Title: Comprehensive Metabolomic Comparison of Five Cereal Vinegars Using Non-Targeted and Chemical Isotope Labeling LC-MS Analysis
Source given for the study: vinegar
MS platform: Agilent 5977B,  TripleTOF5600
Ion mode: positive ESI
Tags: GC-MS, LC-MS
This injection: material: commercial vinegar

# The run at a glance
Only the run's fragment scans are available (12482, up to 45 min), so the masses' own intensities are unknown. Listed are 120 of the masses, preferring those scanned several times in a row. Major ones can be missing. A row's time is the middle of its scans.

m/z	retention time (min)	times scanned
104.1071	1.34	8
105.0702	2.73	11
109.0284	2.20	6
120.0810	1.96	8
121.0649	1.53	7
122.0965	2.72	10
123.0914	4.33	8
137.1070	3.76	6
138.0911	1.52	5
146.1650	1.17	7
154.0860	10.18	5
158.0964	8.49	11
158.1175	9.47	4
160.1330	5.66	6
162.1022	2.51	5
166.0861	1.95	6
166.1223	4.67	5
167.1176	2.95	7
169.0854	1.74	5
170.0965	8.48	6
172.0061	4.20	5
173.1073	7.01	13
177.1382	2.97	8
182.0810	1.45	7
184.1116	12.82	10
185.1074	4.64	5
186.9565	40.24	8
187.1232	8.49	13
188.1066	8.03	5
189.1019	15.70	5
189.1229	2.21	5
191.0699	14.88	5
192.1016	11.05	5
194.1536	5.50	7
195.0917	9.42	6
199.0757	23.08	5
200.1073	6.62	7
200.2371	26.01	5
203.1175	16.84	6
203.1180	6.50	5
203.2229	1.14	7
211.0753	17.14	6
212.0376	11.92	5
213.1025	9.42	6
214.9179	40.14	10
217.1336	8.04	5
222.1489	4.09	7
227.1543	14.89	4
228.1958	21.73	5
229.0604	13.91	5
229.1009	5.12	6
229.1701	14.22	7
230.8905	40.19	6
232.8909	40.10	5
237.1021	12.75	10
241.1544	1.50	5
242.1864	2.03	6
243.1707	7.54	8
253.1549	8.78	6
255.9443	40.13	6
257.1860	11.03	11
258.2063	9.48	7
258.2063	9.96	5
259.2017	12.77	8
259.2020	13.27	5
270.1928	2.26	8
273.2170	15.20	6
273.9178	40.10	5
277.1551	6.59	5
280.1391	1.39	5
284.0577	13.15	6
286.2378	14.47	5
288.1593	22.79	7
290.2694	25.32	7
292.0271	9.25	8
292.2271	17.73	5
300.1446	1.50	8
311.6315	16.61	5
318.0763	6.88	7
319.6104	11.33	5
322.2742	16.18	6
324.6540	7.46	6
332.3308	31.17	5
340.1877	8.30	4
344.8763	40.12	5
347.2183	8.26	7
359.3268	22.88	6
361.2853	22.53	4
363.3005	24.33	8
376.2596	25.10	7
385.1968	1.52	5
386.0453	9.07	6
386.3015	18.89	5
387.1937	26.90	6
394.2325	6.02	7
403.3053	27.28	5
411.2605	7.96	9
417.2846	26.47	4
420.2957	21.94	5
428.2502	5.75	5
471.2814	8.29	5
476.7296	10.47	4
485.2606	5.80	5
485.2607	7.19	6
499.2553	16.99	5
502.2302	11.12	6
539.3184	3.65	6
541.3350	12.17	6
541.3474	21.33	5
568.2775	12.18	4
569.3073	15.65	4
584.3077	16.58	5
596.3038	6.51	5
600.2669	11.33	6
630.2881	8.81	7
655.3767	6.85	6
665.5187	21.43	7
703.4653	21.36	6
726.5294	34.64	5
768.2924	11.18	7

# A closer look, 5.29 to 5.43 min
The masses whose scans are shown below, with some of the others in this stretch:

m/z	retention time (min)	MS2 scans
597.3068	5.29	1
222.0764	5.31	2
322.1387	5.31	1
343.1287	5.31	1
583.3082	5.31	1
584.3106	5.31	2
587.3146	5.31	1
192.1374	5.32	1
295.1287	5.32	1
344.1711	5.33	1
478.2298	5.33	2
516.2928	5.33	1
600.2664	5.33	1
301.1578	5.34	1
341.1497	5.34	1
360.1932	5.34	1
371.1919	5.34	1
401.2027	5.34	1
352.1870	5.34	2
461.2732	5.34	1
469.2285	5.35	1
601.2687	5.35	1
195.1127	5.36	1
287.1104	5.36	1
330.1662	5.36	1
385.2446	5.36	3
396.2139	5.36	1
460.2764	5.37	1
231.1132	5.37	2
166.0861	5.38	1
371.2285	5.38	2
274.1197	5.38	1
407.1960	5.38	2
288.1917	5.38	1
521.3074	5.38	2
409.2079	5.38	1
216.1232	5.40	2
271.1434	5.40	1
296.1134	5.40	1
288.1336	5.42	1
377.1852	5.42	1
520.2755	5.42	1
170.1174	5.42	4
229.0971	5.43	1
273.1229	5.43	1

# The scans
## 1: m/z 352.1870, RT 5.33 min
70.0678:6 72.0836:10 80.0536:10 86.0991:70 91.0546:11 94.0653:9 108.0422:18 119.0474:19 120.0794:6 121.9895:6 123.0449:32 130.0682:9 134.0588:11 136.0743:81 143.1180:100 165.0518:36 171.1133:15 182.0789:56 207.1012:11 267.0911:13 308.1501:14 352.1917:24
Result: C17H26N3O5+; most likely C17H25N3O5 as [M+H]+. No structure assigned.
Candidates for C17H25N3O5 [M+H]+, with the chance of each:
  0.20 Gly-Leu-Tyr, CC(C)CC(NC(=O)CN)C(=O)NC(Cc1ccc(O)cc1)C(=O)O
  0.12 Gly-Ile-Tyr, CCC(C)C(NC(=O)CN)C(=O)NC(Cc1ccc(O)cc1)C(=O)O
  0.68 other
Peak formulas, by exact mass:
  352.1917 precursor
  308.1501 C16H22NO5+ (loss of CH4N2)
  207.1012 C12H15O3+
  182.0789 C4H12N3O5+
  171.1133 C8H15N2O2+
  165.0518 C4H9N2O5+
  143.1180 C7H15N2O+
  123.0449 C7H7O2+
  119.0474 C6H5N3+•
  94.0653 C6H8N+
  91.0546 C7H7+

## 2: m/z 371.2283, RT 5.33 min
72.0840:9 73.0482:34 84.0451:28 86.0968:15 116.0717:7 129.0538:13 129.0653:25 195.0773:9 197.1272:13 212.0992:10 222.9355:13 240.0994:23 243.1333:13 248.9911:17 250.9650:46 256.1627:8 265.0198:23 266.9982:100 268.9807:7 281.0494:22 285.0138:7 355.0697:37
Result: Small ions: 116.0717 C5H10NO2+, 86.0968 C5H12N+, 84.0451 C4H6NO+. Often a marker: 86.0968 (leucine or isoleucine immonium), 84.0451 (glutamate or glutamine fragment); isomers are possible. No confident formula. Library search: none.

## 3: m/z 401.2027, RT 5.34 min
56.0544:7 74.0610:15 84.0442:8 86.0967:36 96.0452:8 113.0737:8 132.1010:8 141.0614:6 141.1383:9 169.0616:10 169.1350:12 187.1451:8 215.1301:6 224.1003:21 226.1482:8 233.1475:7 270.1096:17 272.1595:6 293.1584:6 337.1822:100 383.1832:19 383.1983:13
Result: C17H29N4O7+; most likely C17H28N4O7 as [M+H]+. No structure assigned.

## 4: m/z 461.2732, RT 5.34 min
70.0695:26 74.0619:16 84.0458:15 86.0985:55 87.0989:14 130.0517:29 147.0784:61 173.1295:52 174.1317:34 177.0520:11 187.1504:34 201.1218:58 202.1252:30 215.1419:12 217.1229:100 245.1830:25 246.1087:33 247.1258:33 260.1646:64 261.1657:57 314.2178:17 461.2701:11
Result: Small ions: 84.0458 C4H6NO+. Often a marker: 84.0458 (glutamate or glutamine fragment); isomers are possible. No confident formula. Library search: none.

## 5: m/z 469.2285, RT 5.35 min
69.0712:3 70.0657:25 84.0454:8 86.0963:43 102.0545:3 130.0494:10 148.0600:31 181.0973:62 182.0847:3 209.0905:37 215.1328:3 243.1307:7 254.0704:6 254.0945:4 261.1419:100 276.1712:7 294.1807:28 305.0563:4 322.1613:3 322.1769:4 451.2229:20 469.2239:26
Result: C21H33N4O8+; most likely C21H32N4O8 as [M+H]+. No structure assigned. Likely class: Polypeptides.
Candidates for C21H32N4O8 [M+H]+, with the chance of each:
  0.08 CC(C)CC(NC(=O)C1CCCN1C(=O)C1CCC(=O)N1)C(=O)NC(CCC(=O)O)C(=O)O (in silico)
  0.03 CCC(C)C(NC(=O)C1CCCN1C(=O)C1CCC(=O)N1)C(=O)NC(CCC(=O)O)C(=O)O (in silico)
  0.89 other
Peak formulas, by exact mass:
  451.2229 C21H31N4O7+ (loss of H2O)
  322.1769 C16H24N3O4+
  294.1807 C15H24N3O3+
  276.1712 C15H22N3O2+
  243.1307 C6H19N4O6+
  181.0973 C9H13N2O2+
  148.0600 C5H10NO4+
  130.0494 C5H8NO3+
  86.0963 C5H12N+
  84.0454 C4H6NO+
  70.0657 C4H8N+

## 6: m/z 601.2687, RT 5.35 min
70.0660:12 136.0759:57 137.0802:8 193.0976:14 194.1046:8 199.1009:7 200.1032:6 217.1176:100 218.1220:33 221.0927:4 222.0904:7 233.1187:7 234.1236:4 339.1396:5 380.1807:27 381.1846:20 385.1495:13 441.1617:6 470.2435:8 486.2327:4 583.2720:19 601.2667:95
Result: C29H38N5O9+; most likely C29H37N5O9 as [M+H]+. No structure assigned. What was isolated is the M+1 isotope of that ion.

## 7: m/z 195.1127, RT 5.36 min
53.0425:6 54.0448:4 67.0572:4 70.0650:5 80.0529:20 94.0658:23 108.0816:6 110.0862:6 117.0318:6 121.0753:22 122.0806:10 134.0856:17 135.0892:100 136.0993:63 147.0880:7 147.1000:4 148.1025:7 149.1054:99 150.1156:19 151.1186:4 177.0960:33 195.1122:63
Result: Best ion formula, uncertain: C10H15N2O2+. This spectrum alone may not be enough to confirm it.

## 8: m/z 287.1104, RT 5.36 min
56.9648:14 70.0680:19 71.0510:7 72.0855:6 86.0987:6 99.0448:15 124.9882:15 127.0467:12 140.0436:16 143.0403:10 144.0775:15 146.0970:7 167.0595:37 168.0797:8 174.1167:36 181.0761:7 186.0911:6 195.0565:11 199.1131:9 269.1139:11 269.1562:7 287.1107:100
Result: Best ion formula, uncertain: C11H20NaO7+. This ion alone may not settle the call.

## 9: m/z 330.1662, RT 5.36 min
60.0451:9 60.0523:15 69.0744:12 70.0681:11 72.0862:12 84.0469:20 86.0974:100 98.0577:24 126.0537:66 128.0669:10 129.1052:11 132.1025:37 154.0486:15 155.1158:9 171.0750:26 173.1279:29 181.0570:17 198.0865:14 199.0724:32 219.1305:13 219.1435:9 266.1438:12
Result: Small ions: 86.0974 C5H12N+, 60.0451 C2H6NO+. Often a marker: 86.0974 (leucine or isoleucine immonium); isomers are possible. No confident formula. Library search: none.

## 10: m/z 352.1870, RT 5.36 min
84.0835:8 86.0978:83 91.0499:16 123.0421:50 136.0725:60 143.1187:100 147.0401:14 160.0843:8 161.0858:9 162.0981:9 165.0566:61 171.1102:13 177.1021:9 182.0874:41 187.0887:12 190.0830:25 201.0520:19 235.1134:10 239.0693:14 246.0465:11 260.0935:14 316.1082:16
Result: [M+H]+ of C17H25N3O5; a weak lead is Gly-Leu-Tyr, CC(C)CC(NC(=O)CN)C(=O)NC(Cc1ccc(O)cc1)C(=O)O or something close to it.
Candidates for C17H25N3O5 [M+H]+, with the chance of each:
  0.19 Gly-Leu-Tyr, CC(C)CC(NC(=O)CN)C(=O)NC(Cc1ccc(O)cc1)C(=O)O
  0.06 Leu-Gly-Tyr, CC(C)CC(N)C(=O)NCC(=O)NC(Cc1ccc(O)cc1)C(=O)O
  0.06 Val-Ala-Tyr, CC(NC(=O)C(N)C(C)C)C(=O)NC(Cc1ccc(O)cc1)C(=O)O
  0.04 Gly-Ile-Tyr, CCC(C)C(NC(=O)CN)C(=O)NC(Cc1ccc(O)cc1)C(=O)O
  0.65 other
Peak formulas, by exact mass:
  260.0935 C14H14NO4+
  201.0520 C7H9N2O5+
  190.0830 C6H12N3O4+
  177.1021 C10H13N2O+
  165.0566 C12H7N+•
  147.0401 C4H7N2O4+
  143.1187 C7H15N2O+
  136.0725 C3H10N3O3+
  123.0421 C5H5N3O+•
  91.0499 C2H7N2O2+

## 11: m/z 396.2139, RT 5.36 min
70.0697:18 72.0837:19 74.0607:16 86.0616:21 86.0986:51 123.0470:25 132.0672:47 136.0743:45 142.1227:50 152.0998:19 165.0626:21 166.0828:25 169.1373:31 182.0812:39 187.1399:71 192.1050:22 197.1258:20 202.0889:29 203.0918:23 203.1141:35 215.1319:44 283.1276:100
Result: Best ion formula, uncertain: C19H30N3O6+. A better scan would help confirm this.

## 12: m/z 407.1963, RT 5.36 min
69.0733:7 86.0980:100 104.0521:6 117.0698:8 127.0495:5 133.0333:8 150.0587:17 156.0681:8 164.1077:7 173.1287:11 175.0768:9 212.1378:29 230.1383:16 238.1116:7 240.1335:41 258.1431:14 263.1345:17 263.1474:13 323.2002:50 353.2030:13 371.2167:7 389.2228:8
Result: Best ion formula, uncertain: C16H31N4O6S+.
Peak formulas, by exact mass:
  323.2002 C14H31N2O4S+ (loss of C2N2O2)
  240.1335 C11H18N3O3+
  238.1116 C9H20NO4S+
  230.1383 C11H20NO4+
  175.0768 C11H11O2+
  173.1287 C8H17N2O2+
  164.1077 C10H14NO+
  150.0587 C5H12NO2S+
  133.0333 C5H9O2S+
  127.0495 C5H7N2O2+
  117.0698 C9H9+
  104.0521 C4H10NS+

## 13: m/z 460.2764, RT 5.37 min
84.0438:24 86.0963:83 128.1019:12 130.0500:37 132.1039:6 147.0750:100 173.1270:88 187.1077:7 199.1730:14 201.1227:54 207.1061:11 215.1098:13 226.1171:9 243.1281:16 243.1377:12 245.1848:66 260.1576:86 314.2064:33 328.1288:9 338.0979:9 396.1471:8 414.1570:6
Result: C20H38N5O7+; most likely C20H37N5O7 as [M+H]+. No structure assigned.
Peak formulas, by exact mass:
  243.1377 C16H19O2+
  207.1061 C15H13N+•
  187.1077 C8H15N2O3+
  130.0500 C5H8NO3+
  86.0963 C5H12N+
  84.0438 C4H6NO+

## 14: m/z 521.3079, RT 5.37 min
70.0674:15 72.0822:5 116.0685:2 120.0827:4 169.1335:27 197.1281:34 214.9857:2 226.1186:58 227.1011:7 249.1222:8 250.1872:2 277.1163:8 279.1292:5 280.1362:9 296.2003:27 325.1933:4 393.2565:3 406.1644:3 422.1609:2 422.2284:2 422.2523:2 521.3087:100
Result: C25H41N6O6+; most likely C25H40N6O6 as [M+H]+. No structure assigned.
Peak formulas, by exact mass:
  521.3087 precursor
  422.2284 C21H32N3O6+ (loss of C4H9N3)
  325.1933 C20H25N2O2+
  279.1292 C9H19N4O6+
  277.1163 C9H17N4O6+
  227.1011 C8H13N5O3+•
  226.1186 C10H16N3O3+
  197.1281 C10H17N2O2+
  169.1335 C9H17N2O+

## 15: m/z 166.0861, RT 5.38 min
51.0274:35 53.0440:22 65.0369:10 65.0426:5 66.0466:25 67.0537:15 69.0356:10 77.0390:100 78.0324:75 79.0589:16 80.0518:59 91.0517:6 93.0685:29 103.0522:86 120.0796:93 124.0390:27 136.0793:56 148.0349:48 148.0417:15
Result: Mass differences fit C3H6 to 124.0390. Small ions: 77.0390 C6H5+. No confident formula. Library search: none.

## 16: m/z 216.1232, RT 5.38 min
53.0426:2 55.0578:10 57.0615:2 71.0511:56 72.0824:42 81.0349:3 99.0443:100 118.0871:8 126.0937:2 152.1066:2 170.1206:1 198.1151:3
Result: Best ion formula, uncertain: C10H18NO4+. This spectrum alone may not be enough to confirm it. Much of the strong signal is not assigned to this ion.

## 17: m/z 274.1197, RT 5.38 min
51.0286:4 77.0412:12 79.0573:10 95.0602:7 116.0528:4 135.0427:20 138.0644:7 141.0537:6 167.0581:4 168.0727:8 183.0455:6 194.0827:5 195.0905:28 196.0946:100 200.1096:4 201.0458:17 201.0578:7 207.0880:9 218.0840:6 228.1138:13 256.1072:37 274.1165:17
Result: Mass differences fit CH2O2 to 228.1138. Small ions: 95.0602 C5H7N2+. No confident formula. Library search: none.

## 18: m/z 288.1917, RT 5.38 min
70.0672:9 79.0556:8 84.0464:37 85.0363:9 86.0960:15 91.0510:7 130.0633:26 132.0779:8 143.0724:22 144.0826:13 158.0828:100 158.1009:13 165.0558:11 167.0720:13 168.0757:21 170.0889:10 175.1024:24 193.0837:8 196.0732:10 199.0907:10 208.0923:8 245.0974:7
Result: Best ion formula, uncertain: C13H26N3O4+. This spectrum alone may not be enough to confirm it.

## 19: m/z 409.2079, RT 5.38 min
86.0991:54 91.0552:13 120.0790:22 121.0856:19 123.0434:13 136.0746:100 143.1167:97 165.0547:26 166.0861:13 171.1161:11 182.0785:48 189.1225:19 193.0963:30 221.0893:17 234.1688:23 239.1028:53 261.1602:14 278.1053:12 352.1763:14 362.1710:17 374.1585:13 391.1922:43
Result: C19H29N4O6+; most likely C19H28N4O6 as [M+H]+. No structure assigned.
Peak formulas, by exact mass:
  362.1710 C18H24N3O5+ (loss of CH5NO)
  352.1763 C18H26NO6+ (loss of CH3N3)
  278.1053 C17H14N2O2+•
  261.1602 C15H21N2O2+
  239.1028 C11H15N2O4+
  221.0893 C6H13N4O5+
  193.0963 C10H13N2O2+
  182.0785 C4H12N3O5+
  171.1161 C13H15+
  166.0861 C9H12NO2+
  165.0547 C9H9O3+
  136.0746 C6H8N4+•
  121.0856 C5H13O3+
  91.0552 C7H7+

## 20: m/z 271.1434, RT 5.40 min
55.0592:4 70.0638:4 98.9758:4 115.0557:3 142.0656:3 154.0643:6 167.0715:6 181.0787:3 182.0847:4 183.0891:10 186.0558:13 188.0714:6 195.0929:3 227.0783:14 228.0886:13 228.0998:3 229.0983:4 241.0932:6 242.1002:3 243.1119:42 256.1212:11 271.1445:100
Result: C16H19N2O2+; most likely C16H18N2O2 as [M+H]+. No structure assigned.
Peak formulas, by exact mass:
  271.1445 precursor
  256.1212 C15H16N2O2+•
  243.1119 C14H15N2O2+ (loss of C2H4)
  229.0983 C13H13N2O2+ (loss of C3H6)
  228.0886 C13H12N2O2+•
  195.0929 C13H11N2+ (loss of C3H8O2)
  188.0714 C11H10NO2+ (loss of C5H9N)
  186.0558 C11H8NO2+ (loss of C5H11N)
  142.0656 C10H8N+
  115.0557 C9H7+

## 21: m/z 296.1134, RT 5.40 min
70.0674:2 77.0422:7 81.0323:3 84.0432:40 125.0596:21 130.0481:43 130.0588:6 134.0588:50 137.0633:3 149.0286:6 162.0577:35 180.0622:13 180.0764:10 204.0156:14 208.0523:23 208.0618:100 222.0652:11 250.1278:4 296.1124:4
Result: No confident formula. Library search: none.

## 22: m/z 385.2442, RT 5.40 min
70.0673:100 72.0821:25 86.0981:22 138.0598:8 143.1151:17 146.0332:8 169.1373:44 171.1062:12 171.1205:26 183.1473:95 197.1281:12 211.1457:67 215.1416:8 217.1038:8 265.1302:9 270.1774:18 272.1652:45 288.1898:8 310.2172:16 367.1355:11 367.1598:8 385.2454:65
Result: Small ions: 72.0821 C4H10N+. No confident formula. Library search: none.

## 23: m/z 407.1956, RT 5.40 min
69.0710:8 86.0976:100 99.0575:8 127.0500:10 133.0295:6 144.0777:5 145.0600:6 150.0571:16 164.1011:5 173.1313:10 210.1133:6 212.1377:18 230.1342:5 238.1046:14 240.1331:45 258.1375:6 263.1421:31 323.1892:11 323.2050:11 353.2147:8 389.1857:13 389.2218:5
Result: C16H31N4O6S+; most likely C16H30N4O6S as [M+H]+. No structure assigned.
Peak formulas, by exact mass:
  389.1857 C16H29N4O5S+ (loss of H2O)
  263.1421 C11H23N2O3S+
  238.1046 C7H16N3O6+
  210.1133 C11H16NO3+
  145.0600 C5H9N2O3+
  144.0777 C5H10N3O2+
  133.0295 C8H5O2+
  127.0500 C5H7N2O2+
  86.0976 C5H12N+
  69.0710 C5H9+

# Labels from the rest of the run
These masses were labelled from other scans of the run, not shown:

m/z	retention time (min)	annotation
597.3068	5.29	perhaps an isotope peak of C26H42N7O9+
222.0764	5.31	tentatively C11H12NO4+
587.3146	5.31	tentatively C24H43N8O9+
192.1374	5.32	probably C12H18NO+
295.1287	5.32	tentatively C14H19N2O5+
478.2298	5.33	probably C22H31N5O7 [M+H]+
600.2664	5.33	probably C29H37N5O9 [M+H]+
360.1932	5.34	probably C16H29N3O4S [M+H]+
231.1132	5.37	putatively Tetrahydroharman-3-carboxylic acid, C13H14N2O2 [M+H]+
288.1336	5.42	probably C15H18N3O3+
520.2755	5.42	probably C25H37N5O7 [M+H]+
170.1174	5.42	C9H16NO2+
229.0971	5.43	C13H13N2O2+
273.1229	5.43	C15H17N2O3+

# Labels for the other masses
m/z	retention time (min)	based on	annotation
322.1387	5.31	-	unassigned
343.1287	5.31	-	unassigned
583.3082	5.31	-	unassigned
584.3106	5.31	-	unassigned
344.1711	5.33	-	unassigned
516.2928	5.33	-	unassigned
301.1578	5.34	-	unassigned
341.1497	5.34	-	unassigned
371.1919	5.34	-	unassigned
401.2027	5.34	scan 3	probably C17H28N4O7 [M+H]+
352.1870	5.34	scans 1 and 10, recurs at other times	tentatively Gly-Leu-Tyr or an isomer, C17H25N3O5 [M+H]+ (perhaps background, or a peak's tail)
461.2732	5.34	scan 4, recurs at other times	unassigned (perhaps background, or a peak's tail)
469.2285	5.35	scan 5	probably C21H32N4O8 [M+H]+
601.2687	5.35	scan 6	perhaps an isotope peak of C29H38N5O9+
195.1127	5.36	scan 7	tentatively C10H15N2O2+
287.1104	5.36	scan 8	tentatively C11H20NaO7+
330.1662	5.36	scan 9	unassigned
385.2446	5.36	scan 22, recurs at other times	unassigned (perhaps background, or a peak's tail)
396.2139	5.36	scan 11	tentatively C19H30N3O6+
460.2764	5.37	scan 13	probably C20H37N5O7 [M+H]+
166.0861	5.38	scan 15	unassigned
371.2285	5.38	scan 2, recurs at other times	unassigned (perhaps background, or a peak's tail)
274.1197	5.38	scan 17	unassigned
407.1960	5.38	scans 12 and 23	probably C16H30N4O6S [M+H]+
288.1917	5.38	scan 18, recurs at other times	tentatively C13H26N3O4+ (perhaps background, or a peak's tail)
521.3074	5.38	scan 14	probably C25H40N6O6 [M+H]+
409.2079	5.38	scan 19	probably C19H28N4O6 [M+H]+
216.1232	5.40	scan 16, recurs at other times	tentatively C10H18NO4+ (the spectrum may be mixed) (perhaps background, or a peak's tail)
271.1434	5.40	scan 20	probably C16H18N2O2 [M+H]+
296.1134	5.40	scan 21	unassigned
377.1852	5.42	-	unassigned